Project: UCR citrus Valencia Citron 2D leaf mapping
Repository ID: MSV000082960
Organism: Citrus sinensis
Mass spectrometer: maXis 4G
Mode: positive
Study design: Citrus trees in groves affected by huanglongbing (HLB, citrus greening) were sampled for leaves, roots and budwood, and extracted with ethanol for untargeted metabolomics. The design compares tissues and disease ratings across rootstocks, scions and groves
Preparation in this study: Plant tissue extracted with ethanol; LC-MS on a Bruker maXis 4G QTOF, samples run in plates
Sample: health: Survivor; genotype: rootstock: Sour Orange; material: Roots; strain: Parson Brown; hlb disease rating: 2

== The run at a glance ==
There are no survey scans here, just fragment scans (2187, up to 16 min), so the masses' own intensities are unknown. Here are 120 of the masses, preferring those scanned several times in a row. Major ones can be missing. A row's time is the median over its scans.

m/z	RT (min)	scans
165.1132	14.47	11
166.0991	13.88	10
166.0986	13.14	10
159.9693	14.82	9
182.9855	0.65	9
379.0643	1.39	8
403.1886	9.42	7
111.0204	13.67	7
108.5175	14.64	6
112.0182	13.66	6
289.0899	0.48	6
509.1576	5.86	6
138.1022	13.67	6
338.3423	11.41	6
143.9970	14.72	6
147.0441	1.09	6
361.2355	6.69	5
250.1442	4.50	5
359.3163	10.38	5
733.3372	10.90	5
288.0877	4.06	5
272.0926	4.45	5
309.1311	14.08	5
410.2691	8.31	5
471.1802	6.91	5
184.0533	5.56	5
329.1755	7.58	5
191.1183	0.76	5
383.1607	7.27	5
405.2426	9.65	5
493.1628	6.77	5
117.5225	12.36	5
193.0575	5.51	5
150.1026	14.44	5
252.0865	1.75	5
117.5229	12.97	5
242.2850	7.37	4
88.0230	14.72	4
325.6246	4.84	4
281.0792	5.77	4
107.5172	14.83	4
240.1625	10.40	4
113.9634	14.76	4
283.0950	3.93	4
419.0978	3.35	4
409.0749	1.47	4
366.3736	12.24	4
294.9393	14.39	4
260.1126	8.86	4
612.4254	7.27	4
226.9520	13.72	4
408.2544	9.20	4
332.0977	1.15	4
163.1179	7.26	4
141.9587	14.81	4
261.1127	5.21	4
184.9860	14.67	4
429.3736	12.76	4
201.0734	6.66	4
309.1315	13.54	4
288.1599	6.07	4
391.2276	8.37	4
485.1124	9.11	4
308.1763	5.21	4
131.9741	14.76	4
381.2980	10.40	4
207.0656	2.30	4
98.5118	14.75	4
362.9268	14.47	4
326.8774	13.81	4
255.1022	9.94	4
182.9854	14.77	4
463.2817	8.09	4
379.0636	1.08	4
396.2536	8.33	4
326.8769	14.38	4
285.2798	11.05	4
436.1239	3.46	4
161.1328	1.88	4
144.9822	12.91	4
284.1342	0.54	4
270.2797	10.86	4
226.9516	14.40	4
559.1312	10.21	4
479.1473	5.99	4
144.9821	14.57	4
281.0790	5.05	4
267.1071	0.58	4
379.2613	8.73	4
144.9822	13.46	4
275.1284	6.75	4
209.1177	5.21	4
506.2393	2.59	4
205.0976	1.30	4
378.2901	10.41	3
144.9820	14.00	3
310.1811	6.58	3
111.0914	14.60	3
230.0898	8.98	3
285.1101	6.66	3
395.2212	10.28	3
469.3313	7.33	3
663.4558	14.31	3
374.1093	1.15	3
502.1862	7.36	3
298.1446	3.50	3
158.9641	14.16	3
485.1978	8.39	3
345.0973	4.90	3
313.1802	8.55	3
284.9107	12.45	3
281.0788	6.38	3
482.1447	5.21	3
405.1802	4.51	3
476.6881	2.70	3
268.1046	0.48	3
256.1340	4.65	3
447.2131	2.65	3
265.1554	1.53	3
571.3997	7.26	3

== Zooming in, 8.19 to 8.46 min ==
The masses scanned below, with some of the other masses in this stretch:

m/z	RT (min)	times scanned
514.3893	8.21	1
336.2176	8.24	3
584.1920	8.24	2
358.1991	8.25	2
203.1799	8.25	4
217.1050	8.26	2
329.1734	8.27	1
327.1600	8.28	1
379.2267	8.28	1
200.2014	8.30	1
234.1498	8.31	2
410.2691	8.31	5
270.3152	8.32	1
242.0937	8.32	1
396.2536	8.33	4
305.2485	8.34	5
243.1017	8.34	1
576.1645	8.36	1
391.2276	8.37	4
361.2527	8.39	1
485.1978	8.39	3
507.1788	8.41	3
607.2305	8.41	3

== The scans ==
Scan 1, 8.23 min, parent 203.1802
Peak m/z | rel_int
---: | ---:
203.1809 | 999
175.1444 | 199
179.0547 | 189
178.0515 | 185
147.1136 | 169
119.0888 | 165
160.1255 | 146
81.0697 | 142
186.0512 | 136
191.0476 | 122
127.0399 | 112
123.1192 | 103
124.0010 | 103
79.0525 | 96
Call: Tentative composition C15H23+. Some main peaks are unassigned, so the spectrum may be mixed.

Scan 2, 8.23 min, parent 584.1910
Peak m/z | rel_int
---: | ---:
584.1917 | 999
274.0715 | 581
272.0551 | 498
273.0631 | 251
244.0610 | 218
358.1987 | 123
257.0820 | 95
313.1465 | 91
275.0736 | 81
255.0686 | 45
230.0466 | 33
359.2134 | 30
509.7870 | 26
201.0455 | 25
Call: Composition C33H30NO9+; not identified further. (p = 0.92).
Fragment ions: 584.1917 C33H30NO9+ (precursor) | 313.1465 C22H19NO+• | 274.0715 C14H12NO5+ | 273.0631 C14H11NO5+• | 272.0551 C14H10NO5+ | 257.0820 C15H13O4+ | 244.0610 C13H10NO4+

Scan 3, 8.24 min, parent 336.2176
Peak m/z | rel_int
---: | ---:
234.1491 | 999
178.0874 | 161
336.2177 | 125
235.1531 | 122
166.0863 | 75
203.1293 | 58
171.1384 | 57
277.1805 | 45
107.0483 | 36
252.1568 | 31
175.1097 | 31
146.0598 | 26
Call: C19H30NO4+; most likely C19H29NO4 as [M+H]+. No structure assigned. (p = 0.93). Likely class: Phenol ethers.
Fragment ions: 336.2177 C19H30NO4+ (precursor) | 277.1805 C17H25O3+ | 234.1491 C14H20NO2+ | 178.0874 C10H12NO2+ | 171.1384 C10H19O2+ | 166.0863 C9H12NO2+

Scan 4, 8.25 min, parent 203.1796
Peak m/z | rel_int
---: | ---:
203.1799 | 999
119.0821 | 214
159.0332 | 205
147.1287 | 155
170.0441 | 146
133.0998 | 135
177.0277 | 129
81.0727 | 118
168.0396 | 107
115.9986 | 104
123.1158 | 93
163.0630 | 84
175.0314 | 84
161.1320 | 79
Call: Composition C15H23+; not identified further. A better scan would help confirm this. Some main peaks are unassigned, so the spectrum may be mixed.

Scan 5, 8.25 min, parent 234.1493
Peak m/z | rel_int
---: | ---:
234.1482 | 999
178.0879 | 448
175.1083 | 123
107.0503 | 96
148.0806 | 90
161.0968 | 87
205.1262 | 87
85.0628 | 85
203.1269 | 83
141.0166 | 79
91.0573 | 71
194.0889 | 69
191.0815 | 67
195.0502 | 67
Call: Tentative composition C14H20NO2+.

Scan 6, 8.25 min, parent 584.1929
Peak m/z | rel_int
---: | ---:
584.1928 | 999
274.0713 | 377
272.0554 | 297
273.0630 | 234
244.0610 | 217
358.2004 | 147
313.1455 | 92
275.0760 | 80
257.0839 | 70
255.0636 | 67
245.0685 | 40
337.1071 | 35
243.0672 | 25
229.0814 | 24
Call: Composition C33H30NO9+; not identified further. (p = 0.92).
Fragment ions: 584.1928 C33H30NO9+ (precursor) | 337.1071 C20H17O5+ | 313.1455 C22H19NO+• | 274.0713 C14H12NO5+ | 273.0630 C14H11NO5+• | 272.0554 C14H10NO5+ | 257.0839 C18H11NO+• | 245.0685 C13H11NO4+• | 244.0610 C13H10NO4+

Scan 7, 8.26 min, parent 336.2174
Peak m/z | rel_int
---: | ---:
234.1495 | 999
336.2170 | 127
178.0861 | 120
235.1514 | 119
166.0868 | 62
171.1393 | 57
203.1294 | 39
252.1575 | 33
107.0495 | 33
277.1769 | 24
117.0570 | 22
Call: C19H30NO4+; most likely C19H29NO4 as [M+H]+. No structure assigned. (p = 0.93). Likely class: Phenol ethers.
Fragment ions: 336.2170 C19H30NO4+ (precursor) | 234.1495 C14H20NO2+ | 178.0861 C10H12NO2+ | 166.0868 C9H12NO2+

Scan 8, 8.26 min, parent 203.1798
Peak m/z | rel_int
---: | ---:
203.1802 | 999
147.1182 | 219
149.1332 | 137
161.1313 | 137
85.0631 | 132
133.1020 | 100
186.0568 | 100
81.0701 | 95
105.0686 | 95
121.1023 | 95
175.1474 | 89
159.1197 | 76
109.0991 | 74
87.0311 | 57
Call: Composition C15H23+; not identified further.

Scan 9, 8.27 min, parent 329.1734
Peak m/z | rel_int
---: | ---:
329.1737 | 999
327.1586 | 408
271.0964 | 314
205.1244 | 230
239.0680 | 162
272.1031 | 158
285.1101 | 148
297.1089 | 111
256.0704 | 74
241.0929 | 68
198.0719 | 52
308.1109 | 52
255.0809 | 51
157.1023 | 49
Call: Tentative composition C18H26NaO4+.

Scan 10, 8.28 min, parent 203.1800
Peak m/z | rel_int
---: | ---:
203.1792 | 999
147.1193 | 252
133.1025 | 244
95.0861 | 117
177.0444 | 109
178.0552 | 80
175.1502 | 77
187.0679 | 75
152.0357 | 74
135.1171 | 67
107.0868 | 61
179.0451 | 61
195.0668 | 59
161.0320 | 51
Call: Composition C15H23+; not identified further.

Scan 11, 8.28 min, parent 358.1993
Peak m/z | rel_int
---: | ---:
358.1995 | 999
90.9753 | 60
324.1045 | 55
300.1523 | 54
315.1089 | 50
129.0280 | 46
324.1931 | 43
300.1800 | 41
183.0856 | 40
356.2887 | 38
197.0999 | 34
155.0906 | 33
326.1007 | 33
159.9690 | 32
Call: Comes out with scan 3, and together they fit one molecule, C19H29NO4, as [M+H]+ there and [M+Na]+ here. So this ion is probably C19H29NNaO4+.

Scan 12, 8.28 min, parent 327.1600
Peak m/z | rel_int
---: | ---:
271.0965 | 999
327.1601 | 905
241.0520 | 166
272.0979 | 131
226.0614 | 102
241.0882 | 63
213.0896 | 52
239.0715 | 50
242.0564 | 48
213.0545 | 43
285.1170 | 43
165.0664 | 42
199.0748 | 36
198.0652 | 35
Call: C20H23O4+; most likely C20H22O4 as [M+H]+. No structure assigned. (p = 0.80).
Fragment ions: 327.1601 C20H23O4+ (precursor) | 271.0965 C16H15O4+ | 239.0715 C15H11O3+ | 213.0545 C13H9O3+

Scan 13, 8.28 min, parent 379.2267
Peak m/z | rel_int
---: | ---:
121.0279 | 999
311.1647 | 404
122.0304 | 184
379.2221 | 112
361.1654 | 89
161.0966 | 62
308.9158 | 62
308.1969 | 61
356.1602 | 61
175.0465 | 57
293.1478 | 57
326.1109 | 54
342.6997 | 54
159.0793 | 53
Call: Mass differences fit C5H8 to 311.1647.

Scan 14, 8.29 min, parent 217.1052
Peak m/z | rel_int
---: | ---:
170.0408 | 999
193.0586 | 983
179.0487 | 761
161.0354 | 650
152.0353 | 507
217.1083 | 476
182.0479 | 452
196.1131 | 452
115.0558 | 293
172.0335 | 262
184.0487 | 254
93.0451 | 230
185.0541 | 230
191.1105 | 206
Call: Small ions: 93.0451 C5H5N2+.

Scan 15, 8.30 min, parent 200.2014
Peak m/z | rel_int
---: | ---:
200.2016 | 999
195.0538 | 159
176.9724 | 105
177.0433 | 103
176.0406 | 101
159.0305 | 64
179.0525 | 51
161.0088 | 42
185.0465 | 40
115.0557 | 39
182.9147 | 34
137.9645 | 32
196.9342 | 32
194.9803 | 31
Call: Tentative composition C12H26NO+. A better scan would help confirm this.

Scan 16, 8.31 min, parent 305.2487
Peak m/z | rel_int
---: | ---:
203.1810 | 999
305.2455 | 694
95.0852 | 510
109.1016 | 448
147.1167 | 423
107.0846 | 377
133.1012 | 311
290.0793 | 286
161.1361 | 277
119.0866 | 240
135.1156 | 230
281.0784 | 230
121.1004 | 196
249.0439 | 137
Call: Small ions: 147.1167 C11H15+, 133.1012 C10H13+, 109.1016 C8H13+, 95.0852 C7H11+.

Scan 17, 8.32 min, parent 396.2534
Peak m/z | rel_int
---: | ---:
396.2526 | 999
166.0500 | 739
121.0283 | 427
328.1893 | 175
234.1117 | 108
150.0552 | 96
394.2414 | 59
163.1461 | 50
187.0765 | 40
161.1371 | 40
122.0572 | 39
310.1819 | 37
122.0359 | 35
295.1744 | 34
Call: Tentative composition C25H34NO3+. (p = 0.89).
Fragment ions: 396.2526 C25H34NO3+ (precursor) | 187.0765 C12H11O2+ | 166.0500 C8H8NO3+ | 150.0552 C8H8NO2+ | 121.0283 C7H5O2+

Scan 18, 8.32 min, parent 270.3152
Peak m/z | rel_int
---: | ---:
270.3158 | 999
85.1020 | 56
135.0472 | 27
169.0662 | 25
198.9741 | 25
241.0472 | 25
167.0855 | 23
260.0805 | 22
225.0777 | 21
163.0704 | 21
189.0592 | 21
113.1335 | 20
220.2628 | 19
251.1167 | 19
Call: Composition C18H40N+; not identified further. A better scan would help confirm this.

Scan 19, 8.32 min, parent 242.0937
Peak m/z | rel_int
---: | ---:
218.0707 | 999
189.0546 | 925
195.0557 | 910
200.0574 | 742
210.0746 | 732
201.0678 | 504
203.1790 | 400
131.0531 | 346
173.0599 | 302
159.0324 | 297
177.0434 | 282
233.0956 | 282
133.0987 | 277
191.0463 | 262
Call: No confident match or formula.

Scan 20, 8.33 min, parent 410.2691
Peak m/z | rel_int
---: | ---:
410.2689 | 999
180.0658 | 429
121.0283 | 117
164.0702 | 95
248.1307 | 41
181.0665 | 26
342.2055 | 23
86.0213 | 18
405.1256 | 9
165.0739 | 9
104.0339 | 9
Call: Candidate ion formulas, none certain: C26H36NO3+ 0.73. If right, neutral C26H35NO3, [M+H]+. If C26H36NO3+: fragments: 342.2055 C21H28NO3+, 180.0658 C9H10NO3+, 164.0702 C9H10NO2+, 121.0283 C7H5O2+.

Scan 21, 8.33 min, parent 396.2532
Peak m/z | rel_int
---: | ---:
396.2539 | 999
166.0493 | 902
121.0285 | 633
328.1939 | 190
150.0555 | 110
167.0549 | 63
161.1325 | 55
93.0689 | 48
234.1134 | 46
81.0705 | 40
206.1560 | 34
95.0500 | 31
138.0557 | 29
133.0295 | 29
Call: Tentative composition C25H34NO3+. (p = 0.89).
Fragment ions: 396.2539 C25H34NO3+ (precursor) | 234.1134 C13H16NO3+ | 166.0493 C8H8NO3+ | 161.1325 C12H17+ | 150.0555 C8H8NO2+ | 121.0285 C7H5O2+ | 81.0705 C6H9+

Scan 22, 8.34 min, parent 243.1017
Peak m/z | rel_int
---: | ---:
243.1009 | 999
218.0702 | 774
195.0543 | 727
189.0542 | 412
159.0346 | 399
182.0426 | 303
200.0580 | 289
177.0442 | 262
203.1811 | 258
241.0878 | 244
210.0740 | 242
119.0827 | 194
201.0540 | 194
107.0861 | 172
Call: Tentative composition C15H15O3+. Some main peaks are unassigned, so the spectrum may be mixed.

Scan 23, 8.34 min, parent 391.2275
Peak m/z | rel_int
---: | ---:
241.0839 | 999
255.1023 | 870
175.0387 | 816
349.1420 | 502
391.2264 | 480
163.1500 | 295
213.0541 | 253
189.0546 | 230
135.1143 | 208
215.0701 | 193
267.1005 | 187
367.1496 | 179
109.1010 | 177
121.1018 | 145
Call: Tentative composition C26H31O3+. A better scan would help confirm this.

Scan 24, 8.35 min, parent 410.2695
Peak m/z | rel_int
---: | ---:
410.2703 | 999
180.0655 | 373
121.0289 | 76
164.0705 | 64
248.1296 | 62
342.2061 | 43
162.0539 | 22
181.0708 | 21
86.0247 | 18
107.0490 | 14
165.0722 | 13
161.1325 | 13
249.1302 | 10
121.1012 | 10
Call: Candidate ion formulas, none certain: C26H36NO3+ 0.78. If right, neutral C26H35NO3, [M+H]+. If C26H36NO3+: peaks explained: 342.2061 C21H28NO3+, 180.0655 C9H10NO3+, 164.0705 C9H10NO2+, 121.0289 C7H5O2+, 86.0247 C3H4NO2+. Mass differences fit C5H8 to 342.2061.

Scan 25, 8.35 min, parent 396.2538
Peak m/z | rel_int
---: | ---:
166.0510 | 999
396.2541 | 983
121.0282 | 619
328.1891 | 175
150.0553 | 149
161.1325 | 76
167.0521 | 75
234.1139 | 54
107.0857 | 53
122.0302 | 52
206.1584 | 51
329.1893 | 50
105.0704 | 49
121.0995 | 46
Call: C25H34NO3+; most likely C25H33NO3 as [M+H]+. No structure assigned. A better scan would help confirm this. (p = 0.76).
Fragment ions: 329.1893 C24H25O+ | 166.0510 C8H8NO3+ | 161.1325 C12H17+ | 150.0553 C8H8NO2+ | 121.0282 C7H5O2+ | 107.0857 C8H11+ | 105.0704 C8H9+

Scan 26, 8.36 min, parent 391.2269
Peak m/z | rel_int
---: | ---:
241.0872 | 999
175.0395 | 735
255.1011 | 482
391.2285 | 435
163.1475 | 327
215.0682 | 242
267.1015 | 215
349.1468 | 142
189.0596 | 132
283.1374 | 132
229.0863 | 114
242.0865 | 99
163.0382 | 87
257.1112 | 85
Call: Tentative composition C26H31O3+. A better scan would help confirm this. (p = 0.78).
Fragment ions: 391.2285 C26H31O3+ (precursor) | 267.1015 C17H15O3+ | 255.1011 C16H15O3+ | 229.0863 C14H13O3+ | 175.0395 C10H7O3+ | 163.1475 C12H19+ | 163.0382 C9H7O3+

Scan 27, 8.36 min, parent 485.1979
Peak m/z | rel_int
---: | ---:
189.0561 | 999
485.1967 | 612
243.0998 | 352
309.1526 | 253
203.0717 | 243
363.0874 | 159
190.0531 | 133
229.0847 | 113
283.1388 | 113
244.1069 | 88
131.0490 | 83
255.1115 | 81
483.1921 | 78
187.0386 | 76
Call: Composition C30H29O6+; not identified further. A better scan would help confirm this.

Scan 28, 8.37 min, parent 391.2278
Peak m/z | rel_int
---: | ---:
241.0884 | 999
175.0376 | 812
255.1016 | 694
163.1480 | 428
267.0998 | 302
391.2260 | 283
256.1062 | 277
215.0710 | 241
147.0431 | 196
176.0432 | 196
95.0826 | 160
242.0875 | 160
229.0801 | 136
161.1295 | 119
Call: Tentative composition C26H31O3+. A better scan would help confirm this.

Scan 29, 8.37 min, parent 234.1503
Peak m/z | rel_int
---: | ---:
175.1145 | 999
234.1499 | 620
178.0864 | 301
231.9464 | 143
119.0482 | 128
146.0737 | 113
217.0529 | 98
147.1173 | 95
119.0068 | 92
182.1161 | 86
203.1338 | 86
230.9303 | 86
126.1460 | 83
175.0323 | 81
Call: Tentative composition C14H20NO2+. A better scan would help confirm this.

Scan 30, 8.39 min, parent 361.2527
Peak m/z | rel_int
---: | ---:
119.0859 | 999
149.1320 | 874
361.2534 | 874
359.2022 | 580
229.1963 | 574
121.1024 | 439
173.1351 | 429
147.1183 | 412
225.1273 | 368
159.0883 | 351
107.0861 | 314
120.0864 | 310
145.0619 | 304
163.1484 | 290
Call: Small ions: 163.1484 C12H19+, 119.0859 C9H11+, 107.0861 C8H11+.

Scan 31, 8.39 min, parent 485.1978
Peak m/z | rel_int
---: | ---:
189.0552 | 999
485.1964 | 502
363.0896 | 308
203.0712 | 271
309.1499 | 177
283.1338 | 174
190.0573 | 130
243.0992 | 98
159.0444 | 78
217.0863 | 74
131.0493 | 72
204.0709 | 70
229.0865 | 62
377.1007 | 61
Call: C30H29O6+; most likely C30H28O6 as [M+H]+. No structure assigned. (p = 0.88). Likely class: Coumarins and derivatives.
Fragment ions: 485.1964 C30H29O6+ (precursor) | 309.1499 C20H21O3+ | 283.1338 C18H19O3+ | 229.0865 C14H13O3+ | 217.0863 C13H13O3+ | 203.0712 C12H11O3+ | 189.0552 C11H9O3+ | 159.0444 C10H7O2+ | 131.0493 C9H7O+

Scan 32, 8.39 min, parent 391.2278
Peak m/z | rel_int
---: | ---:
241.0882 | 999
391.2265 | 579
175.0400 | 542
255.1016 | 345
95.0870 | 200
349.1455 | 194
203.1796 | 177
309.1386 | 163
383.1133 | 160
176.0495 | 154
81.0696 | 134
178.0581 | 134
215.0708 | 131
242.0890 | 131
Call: Tentative composition C26H31O3+. A better scan would help confirm this.

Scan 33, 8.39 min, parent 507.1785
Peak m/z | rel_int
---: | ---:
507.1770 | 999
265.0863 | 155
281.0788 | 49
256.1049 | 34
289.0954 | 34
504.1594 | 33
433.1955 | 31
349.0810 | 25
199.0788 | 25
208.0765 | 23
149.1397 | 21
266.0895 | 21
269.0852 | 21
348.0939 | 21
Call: Comes out with scan 31, and together they fit one molecule, C30H28O6, as [M+H]+ there and [M+Na]+ here. That would make the ion C30H28NaO6+.

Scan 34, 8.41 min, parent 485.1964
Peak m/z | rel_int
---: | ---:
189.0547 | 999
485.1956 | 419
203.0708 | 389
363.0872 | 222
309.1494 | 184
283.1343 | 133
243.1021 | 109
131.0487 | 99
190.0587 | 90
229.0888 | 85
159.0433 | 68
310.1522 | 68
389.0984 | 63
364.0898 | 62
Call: C30H29O6+; most likely C30H28O6 as [M+H]+. No structure assigned. (p = 0.89). Likely class: Coumarins and derivatives.
Fragment ions: 485.1956 C30H29O6+ (precursor) | 363.0872 C21H15O6+ | 309.1494 C20H21O3+ | 243.1021 C15H15O3+ | 203.0708 C12H11O3+ | 189.0547 C11H9O3+ | 159.0433 C10H7O2+ | 131.0487 C9H7O+

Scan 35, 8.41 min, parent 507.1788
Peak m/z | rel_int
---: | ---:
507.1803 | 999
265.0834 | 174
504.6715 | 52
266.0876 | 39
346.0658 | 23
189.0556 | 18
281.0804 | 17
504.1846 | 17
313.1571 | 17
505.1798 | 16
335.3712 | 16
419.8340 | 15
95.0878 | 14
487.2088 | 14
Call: Elutes with scan 31, and together they fit one molecule, C30H28O6, as [M+H]+ there and [M+Na]+ here. So this ion is probably C30H28NaO6+.
Fragment ions: 507.1803 C30H28NaO6+ (precursor) | 313.1571 C21H22NaO+ | 281.0804 C17H13O4+ | 265.0834 C15H14NaO3+ | 189.0556 C11H9O3+

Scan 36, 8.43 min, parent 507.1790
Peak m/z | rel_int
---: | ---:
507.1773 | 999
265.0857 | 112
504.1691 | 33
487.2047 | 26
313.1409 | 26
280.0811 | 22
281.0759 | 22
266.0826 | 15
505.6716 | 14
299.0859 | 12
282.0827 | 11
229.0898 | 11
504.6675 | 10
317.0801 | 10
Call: Comes out with scan 31, and the two masses fit one molecule, C30H28O6, as [M+H]+ there and [M+Na]+ here. So this ion is probably C30H28NaO6+.

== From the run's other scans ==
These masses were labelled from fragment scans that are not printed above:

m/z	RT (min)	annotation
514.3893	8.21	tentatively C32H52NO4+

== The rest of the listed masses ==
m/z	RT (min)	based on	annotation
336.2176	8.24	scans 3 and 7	probably C19H29NO4 [M+H]+
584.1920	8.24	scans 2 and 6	C33H30NO9+
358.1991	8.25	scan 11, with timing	probably [M+Na]+ of the molecule that gives 336.2176 (C19H29NO4)
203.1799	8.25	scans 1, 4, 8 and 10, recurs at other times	tentatively C15H23+ (the spectrum may be mixed) (perhaps background, or a peak's tail)
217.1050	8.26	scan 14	unknown
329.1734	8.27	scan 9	tentatively C18H26NaO4+
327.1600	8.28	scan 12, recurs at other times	probably C20H22O4 [M+H]+ (perhaps background, or a peak's tail)
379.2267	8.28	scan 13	unknown
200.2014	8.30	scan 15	tentatively C12H26NO+
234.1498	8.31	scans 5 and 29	tentatively C14H20NO2+
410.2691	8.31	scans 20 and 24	unknown
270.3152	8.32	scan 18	probably C18H40N+
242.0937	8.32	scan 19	unknown
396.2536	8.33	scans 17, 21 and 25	probably C25H33NO3 [M+H]+
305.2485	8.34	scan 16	unknown
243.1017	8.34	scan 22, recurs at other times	tentatively C15H15O3+ (the spectrum may be mixed) (perhaps background, or a peak's tail)
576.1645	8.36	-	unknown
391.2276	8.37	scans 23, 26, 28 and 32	tentatively C26H31O3+
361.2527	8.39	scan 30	unknown
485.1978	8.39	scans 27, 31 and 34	probably C30H28O6 [M+H]+
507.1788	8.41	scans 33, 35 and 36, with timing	probably [M+Na]+ of the molecule that gives 485.1978 (C30H28O6)
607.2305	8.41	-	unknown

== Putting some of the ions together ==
- At 8.24 min, 2 masses probably come from one molecule, C19H29NO4: 336.2176 [M+H]+ and 358.1991 [M+Na]+.
- At 8.39 min, 2 masses probably come from one molecule, C30H28O6: 485.1978 [M+H]+ and 507.1788 [M+Na]+.